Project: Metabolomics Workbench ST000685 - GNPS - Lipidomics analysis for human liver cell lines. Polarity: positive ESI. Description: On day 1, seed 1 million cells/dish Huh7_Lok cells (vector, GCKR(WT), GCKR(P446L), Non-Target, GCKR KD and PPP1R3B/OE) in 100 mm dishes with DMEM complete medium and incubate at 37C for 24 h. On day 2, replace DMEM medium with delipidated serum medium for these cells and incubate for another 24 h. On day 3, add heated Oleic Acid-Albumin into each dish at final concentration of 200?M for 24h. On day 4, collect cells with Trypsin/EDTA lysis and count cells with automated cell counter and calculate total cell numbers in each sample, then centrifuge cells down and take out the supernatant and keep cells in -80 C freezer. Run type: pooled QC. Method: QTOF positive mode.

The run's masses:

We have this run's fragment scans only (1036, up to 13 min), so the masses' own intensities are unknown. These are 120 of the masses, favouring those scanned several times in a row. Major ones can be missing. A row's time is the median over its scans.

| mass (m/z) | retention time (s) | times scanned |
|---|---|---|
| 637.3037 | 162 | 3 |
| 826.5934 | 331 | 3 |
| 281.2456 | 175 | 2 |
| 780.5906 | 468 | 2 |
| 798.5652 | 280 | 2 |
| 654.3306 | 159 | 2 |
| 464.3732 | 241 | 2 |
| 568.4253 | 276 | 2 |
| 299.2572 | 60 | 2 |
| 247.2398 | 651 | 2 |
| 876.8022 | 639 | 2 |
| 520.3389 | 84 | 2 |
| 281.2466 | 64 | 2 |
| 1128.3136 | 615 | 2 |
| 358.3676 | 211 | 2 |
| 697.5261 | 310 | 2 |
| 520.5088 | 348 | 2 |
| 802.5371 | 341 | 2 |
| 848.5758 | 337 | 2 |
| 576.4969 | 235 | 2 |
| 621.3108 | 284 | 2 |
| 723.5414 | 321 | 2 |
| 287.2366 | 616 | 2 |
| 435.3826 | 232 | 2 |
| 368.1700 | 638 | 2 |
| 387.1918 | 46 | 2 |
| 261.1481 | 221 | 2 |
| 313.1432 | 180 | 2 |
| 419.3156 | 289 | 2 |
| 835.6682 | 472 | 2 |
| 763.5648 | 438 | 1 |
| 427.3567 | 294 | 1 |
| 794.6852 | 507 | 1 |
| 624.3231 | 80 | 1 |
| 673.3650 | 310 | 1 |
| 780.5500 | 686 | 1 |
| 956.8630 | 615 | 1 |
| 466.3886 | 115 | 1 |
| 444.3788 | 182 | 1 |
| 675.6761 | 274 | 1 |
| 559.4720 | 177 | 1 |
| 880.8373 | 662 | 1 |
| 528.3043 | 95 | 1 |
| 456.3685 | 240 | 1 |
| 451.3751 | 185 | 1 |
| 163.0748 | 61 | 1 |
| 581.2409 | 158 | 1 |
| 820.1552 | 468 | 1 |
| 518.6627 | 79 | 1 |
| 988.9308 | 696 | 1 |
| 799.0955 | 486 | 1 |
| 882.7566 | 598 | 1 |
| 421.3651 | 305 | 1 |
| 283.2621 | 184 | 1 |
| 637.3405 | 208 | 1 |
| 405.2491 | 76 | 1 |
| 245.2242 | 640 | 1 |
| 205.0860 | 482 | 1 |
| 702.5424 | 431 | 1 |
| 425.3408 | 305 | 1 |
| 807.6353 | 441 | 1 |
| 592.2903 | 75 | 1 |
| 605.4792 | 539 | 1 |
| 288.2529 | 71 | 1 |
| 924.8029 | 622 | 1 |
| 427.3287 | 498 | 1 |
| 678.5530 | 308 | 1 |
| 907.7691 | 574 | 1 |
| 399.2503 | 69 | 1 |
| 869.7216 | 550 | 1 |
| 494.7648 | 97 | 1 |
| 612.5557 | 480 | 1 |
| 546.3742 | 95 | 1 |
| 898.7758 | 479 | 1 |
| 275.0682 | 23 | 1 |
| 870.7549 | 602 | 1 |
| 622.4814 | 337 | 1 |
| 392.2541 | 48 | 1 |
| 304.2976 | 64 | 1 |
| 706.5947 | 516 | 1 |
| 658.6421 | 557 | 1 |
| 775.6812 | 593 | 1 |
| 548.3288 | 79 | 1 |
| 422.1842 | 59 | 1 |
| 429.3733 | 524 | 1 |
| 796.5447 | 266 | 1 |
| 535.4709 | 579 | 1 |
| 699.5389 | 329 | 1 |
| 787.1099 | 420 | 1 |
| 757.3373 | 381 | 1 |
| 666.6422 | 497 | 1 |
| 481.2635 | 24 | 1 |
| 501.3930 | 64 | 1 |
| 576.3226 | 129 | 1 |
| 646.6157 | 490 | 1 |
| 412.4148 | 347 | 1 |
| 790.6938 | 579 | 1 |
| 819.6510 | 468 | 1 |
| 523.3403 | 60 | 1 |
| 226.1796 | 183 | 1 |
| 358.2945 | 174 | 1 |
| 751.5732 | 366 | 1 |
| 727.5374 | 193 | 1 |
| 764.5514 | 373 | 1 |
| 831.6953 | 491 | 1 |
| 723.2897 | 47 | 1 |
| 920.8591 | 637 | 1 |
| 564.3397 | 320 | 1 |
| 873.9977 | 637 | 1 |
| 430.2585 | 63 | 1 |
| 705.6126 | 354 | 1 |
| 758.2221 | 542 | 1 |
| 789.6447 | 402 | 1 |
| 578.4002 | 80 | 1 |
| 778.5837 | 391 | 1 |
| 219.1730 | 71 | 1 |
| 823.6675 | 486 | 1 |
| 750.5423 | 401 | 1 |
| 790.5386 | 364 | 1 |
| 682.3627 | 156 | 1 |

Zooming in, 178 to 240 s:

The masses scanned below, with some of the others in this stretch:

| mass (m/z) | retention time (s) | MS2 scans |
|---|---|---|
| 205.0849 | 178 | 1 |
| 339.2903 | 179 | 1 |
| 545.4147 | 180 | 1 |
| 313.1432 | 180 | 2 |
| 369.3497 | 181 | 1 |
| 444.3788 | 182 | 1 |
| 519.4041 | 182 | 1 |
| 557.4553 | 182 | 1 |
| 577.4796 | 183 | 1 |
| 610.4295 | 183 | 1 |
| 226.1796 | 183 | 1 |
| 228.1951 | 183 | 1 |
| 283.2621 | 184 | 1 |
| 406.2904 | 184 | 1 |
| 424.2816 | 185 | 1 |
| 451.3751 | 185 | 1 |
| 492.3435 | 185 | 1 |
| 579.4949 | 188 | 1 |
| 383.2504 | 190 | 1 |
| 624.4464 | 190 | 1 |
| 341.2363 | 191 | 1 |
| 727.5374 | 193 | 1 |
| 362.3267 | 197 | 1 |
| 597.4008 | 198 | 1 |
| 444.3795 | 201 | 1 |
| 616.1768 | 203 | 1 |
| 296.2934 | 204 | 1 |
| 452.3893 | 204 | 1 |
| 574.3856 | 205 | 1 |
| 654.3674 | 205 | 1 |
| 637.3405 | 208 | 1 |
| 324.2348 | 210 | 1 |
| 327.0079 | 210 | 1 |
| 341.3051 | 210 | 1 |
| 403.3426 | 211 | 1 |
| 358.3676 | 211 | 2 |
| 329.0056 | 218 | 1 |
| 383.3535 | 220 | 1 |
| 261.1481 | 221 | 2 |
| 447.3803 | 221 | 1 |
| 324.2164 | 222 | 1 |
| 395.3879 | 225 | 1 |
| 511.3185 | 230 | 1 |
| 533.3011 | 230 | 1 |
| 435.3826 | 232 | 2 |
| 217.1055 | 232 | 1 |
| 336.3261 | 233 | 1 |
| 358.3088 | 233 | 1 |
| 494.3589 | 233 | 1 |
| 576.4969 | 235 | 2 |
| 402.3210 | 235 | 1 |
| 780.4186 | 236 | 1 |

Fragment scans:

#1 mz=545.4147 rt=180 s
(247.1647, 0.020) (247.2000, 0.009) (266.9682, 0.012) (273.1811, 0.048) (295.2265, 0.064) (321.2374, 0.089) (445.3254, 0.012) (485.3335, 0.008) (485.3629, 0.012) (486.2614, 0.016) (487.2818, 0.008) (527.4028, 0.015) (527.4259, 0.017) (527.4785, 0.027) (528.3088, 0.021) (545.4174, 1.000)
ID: Precursor loses H2O to 527.4028. Candidate ion formulas, none certain: C29H57N2O7+ 0.36. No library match.

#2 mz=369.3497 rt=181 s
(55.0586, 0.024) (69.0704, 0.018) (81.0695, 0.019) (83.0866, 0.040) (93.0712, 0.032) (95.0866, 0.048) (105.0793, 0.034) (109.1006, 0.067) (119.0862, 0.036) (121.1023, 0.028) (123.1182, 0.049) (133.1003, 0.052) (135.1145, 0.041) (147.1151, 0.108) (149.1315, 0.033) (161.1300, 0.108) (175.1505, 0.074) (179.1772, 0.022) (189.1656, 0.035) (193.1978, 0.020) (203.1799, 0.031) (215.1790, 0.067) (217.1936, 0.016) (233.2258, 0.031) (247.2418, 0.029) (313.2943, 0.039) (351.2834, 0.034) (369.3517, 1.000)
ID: Tentative composition C27H45+. A better scan would help confirm this.

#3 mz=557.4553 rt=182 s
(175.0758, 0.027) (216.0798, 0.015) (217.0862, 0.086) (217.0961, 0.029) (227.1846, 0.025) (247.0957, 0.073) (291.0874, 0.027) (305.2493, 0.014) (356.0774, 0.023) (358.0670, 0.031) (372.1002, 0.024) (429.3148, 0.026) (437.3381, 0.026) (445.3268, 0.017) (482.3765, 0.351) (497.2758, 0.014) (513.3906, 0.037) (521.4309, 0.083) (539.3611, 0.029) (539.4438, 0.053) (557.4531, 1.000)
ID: Tentative composition C36H61O4+. (p = 0.54).
Peaks:
- m/z 557.4531 C36H61O4+ precursor
- m/z 539.4438 C36H59O3+ (loss of H2O)
- m/z 521.4309 C36H57O2+ (loss of 2 H2O)
- m/z 513.3906 C33H53O4+ (loss of C3H8)
- m/z 482.3765 C32H50O3+•
- m/z 247.0957 C14H15O4+
- m/z 217.0862 C13H13O3+
- m/z 175.0758 C11H11O2+

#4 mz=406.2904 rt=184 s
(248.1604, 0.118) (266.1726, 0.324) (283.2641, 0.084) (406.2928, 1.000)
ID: Tentative composition C22H41NNaO4+. (p = 0.69).
Peaks:
- m/z 406.2928 C22H41NNaO4+ precursor
- m/z 283.2641 C18H35O2+ (loss of C4H6NNaO2)
- m/z 266.1726 C13H25NNaO3+ (loss of C9H16O)
- m/z 248.1604 C13H23NNaO2+ (loss of C9H18O2)

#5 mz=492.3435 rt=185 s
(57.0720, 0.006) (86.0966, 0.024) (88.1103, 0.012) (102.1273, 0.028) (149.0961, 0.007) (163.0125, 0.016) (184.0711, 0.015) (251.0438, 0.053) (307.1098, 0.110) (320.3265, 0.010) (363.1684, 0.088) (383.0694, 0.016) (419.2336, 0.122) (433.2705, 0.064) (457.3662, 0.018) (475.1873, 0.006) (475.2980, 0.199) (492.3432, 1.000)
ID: Precursor loses C3H9N to 433.2705. Low-mass fragments fit 102.1273 C6H16N+, 86.0966 C5H12N+. Formula: undetermined. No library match.

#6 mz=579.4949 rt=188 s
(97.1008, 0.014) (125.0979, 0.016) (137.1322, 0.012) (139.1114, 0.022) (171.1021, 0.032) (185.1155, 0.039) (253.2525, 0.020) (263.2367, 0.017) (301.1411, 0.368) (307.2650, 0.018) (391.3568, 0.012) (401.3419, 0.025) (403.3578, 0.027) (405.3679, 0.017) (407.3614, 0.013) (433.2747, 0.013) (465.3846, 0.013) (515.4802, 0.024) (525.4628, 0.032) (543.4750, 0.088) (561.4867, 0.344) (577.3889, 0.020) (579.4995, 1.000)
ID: Precursor loses 2 H2O to 543.4750. Candidate ion formulas, none certain: C36H67O5+ 0.79; C34H68NaO5+ 0.16. Under C36H67O5+: fragments: 561.4867 C36H65O4+, 543.4750 C36H63O3+, 525.4628 C36H61O2+, 515.4802 C35H63O2+, 403.3578 C27H47O2+, 263.2367 C18H31O+, 253.2525 C17H33O+, 171.1021 C9H15O3+, 139.1114 C9H15O+. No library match.

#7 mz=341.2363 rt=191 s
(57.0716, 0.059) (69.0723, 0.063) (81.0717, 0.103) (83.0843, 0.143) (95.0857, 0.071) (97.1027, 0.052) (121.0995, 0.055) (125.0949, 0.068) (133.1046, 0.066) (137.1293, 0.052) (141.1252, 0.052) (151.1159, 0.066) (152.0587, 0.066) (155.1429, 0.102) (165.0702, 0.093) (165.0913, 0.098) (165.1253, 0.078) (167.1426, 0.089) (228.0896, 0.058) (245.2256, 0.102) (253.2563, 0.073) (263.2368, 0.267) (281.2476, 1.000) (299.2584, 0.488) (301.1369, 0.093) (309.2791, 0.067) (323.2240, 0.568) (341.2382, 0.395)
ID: Precursor loses H2O to 323.2240. Low-mass fragments fit 95.0857 C7H11+, 83.0843 C6H11+. Formula: undetermined. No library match.

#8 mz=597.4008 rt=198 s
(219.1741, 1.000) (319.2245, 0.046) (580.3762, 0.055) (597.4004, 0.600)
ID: Candidate ion formulas, none certain: C34H53N4O5+ 0.34. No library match.

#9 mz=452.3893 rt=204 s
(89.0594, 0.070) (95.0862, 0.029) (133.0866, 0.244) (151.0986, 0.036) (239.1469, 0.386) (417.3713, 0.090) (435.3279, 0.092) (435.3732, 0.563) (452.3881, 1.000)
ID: Low-mass fragments fit 133.0866 C6H13O3+, 95.0862 C7H11+, 89.0594 C4H9O2+. Often a marker: 133.0866 (polyethylene glycol unit); isomers are possible. Formula: undetermined. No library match.

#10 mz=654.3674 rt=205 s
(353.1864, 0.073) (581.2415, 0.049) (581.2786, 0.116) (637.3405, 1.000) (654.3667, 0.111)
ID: Precursor loses NH3 to 637.3405. Candidate ion formulas, none certain: C43H48N3O3+ 0.16. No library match.

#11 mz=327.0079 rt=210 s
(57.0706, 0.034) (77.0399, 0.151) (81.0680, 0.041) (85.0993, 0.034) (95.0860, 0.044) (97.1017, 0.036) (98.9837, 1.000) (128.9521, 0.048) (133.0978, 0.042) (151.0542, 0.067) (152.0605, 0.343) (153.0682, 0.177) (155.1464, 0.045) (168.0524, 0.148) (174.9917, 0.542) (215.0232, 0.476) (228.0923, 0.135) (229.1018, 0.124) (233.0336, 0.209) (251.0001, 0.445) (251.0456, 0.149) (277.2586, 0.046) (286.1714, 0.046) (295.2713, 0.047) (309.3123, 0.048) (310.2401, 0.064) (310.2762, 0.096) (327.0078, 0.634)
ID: [M+H]+ of C9H18Cl3O4P; a weak lead is Tris(1-chloro-2-propyl)phosphate, CC(CCl)OP(=O)(OC(C)CCl)OC(C)CCl or something close to it.

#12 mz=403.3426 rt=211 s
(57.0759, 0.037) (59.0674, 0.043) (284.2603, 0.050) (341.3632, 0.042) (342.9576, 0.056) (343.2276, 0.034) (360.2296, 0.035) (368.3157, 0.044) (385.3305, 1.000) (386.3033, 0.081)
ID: Tentative composition C23H47O5+. (p = 0.50).
Chance of each structure for C23H46O5 [M+H]+:
- [2-hydroxy-3-(2-hydroxyethoxy)propyl] octadecanoate, CCCCCCCCCCCCCCCCCC(=O)OCC(O)COCCO (23%)
- 1,3-bis(1-hydroxydecoxy)propan-2-one, CCCCCCCCCC(O)OCC(=O)COC(O)CCCCCCCCC (3%)
- something else (74%)
Peaks:
- m/z 385.3305 C23H45O4+ (loss of H2O)

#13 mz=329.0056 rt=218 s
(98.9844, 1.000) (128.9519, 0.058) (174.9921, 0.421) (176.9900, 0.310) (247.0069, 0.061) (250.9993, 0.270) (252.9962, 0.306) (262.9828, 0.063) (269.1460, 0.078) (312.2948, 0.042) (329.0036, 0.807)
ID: Tentative composition C9H19Cl3O4P+. What was isolated is the M+2 isotope of that ion.

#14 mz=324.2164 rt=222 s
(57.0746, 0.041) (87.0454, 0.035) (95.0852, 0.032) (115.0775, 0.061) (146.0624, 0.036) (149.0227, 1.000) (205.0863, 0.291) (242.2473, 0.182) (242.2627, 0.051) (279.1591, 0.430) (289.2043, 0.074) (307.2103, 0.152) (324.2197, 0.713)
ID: Precursor loses C2H7N to 279.1591. Candidate ion formulas, none certain: C18H30NO4+ 0.60. Under C18H30NO4+: assigned ions: 279.1591 C16H23O4+, 149.0227 C8H5O3+. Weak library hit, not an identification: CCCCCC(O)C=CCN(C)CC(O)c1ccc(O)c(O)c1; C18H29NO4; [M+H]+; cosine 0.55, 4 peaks.

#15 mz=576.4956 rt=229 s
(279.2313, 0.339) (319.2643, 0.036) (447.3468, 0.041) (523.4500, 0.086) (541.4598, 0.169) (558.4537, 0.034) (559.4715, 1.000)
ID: Ion C36H66NO4+, likely [M+NH4]+ of C36H62O4; structure open. (p = 0.96).
Peaks:
- m/z 559.4715 C36H63O4+ (loss of NH3)
- m/z 541.4598 C36H61O3+ (loss of H2O + NH3)
- m/z 523.4500 C36H59O2+ (loss of 2 H2O + NH3)
- m/z 447.3468 C28H47O4+ (loss of C8H19N)
- m/z 279.2313 C18H31O2+

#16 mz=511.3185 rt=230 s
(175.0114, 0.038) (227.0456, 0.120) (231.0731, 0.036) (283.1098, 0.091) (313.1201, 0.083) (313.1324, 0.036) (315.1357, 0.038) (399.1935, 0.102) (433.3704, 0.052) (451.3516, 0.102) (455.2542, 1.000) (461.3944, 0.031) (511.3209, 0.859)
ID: Tentative composition C28H48O6P+. This ion alone may not settle the call. (p = 0.58).
Peaks:
- m/z 511.3209 C28H48O6P+ precursor
- m/z 455.2542 C24H40O6P+ (loss of C4H8)
- m/z 399.1935 C20H32O6P+ (loss of C8H16)
- m/z 313.1201 C15H22O5P+ (loss of C13H26O)
- m/z 283.1098 C14H20O4P+
- m/z 227.0456 C10H12O4P+

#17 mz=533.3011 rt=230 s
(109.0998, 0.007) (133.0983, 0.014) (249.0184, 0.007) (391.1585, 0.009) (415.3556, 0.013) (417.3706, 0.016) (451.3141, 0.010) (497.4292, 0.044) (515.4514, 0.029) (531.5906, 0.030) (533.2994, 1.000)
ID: Tentative composition C28H47NaO6P+. This ion alone may not settle the call.

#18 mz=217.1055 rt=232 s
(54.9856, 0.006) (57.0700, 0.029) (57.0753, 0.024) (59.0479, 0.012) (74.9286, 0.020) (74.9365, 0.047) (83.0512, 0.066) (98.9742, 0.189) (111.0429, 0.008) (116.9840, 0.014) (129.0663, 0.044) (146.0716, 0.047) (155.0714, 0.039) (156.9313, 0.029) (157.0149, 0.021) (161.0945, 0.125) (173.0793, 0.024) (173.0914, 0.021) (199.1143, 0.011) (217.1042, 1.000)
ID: Low-mass fragments fit 173.0914 C7H13N2O3+, 57.0700 C4H9+. Formula: undetermined. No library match.

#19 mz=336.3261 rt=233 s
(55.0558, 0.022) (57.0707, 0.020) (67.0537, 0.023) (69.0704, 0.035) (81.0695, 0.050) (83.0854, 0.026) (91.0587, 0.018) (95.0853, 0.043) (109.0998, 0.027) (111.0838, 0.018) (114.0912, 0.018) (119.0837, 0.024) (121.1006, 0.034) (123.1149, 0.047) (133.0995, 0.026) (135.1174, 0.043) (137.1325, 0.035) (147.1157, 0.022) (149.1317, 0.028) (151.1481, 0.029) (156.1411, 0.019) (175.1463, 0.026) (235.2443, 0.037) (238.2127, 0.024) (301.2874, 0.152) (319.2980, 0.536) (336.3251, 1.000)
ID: Composition C22H42NO+; not identified further. (p = 0.99).
Peaks:
- m/z 336.3251 C22H42NO+ precursor
- m/z 319.2980 C22H39O+ (loss of NH3)
- m/z 301.2874 C22H37+ (loss of H2O + NH3)
- m/z 151.1481 C11H19+ (loss of C11H23NO)
- m/z 149.1317 C11H17+ (loss of C11H25NO)
- m/z 147.1157 C11H15+
- m/z 137.1325 C10H17+ (loss of C12H25NO)
- m/z 135.1174 C10H15+
- m/z 121.1006 C9H13+
- m/z 95.0853 C7H11+
- m/z 83.0854 C6H11+
- m/z 81.0695 C6H9+
- m/z 69.0704 C5H9+
- m/z 67.0537 C5H7+

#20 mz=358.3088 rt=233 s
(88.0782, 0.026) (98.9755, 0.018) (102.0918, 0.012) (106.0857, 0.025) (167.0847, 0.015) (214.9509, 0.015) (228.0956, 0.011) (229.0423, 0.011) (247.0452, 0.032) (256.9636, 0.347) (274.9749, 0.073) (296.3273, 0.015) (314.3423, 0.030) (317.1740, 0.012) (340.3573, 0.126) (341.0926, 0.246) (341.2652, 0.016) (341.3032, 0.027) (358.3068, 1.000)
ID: Composition C22H41NNaO+; not identified further. This ion alone may not settle the call.

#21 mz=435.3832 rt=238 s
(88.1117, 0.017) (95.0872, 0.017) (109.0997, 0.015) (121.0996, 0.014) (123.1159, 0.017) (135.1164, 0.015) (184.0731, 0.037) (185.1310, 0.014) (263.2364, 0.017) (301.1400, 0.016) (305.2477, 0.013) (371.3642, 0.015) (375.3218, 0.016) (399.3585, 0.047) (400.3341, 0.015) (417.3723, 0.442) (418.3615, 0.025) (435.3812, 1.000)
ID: Composition C28H51O3+; not identified further. (p = 0.93).
Chance of each structure for C28H50O3 [M+H]+:
- CC(=CCCC(C)CCCC(C)CCC1=CCC(C)C(C)C1O)CCCC(C)C(=O)O (15%)
- CC(=CCCC(C)C(=O)O)CCCC(C)CCCC(C)CCC1=CC(O)C(C)C(C)C1 (10%)
- CCCCCC=CCC=CCCCCCCCC(O)CC1OC(=O)C1CCCCCC (10%)
- something else (65%)
Peaks:
- m/z 435.3812 C28H51O3+ precursor
- m/z 417.3723 C28H49O2+ (loss of H2O)

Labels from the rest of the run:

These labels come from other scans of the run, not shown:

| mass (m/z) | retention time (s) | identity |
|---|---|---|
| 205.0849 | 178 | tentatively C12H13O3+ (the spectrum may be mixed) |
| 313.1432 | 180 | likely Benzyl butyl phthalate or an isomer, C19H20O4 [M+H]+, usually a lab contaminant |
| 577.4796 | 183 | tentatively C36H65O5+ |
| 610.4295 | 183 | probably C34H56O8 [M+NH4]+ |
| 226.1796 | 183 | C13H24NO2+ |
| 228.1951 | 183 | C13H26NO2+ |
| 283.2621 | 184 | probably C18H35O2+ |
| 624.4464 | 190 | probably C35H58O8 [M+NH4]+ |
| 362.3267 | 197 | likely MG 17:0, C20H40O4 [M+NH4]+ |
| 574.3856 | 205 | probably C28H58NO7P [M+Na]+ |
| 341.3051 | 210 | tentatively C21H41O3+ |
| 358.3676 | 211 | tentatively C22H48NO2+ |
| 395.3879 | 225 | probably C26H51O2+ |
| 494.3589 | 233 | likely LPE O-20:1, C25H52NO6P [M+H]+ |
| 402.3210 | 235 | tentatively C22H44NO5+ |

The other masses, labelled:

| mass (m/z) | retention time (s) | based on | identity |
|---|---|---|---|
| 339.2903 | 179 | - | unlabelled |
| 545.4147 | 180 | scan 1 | unlabelled |
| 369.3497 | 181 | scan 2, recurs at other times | tentatively C27H45+ (perhaps background, or a peak's tail) |
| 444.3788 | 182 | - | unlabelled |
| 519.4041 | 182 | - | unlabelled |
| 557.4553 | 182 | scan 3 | tentatively C36H61O4+ |
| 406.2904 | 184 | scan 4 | tentatively C22H41NNaO4+ |
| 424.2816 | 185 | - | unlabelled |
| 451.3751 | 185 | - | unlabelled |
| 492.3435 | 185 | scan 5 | unlabelled |
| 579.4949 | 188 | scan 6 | unlabelled |
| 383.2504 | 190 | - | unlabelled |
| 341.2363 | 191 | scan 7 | unlabelled |
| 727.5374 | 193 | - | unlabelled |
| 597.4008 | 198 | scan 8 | unlabelled |
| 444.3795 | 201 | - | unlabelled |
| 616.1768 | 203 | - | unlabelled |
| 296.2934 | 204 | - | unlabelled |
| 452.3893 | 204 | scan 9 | unlabelled |
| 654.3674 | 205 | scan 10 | unlabelled |
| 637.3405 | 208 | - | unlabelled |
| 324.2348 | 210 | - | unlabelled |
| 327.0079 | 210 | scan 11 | tentatively Tris(1-chloro-2-propyl)phosphate or an isomer, C9H18Cl3O4P [M+H]+, usually a lab contaminant |
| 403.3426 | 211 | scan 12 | tentatively C23H47O5+ |
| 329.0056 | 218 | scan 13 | perhaps an isotope peak of C9H19Cl3O4P+ |
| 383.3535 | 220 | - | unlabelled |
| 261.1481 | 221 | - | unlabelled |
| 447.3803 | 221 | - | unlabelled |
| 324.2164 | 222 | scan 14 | unlabelled |
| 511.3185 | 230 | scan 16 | tentatively C28H48O6P+ |
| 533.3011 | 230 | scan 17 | tentatively C28H47NaO6P+ |
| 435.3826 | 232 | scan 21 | C28H51O3+ |
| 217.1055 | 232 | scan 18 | unlabelled |
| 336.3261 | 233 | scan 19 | C22H42NO+ |
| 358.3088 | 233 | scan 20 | probably C22H41NNaO+ |
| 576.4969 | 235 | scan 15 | probably C36H62O4 [M+NH4]+ |
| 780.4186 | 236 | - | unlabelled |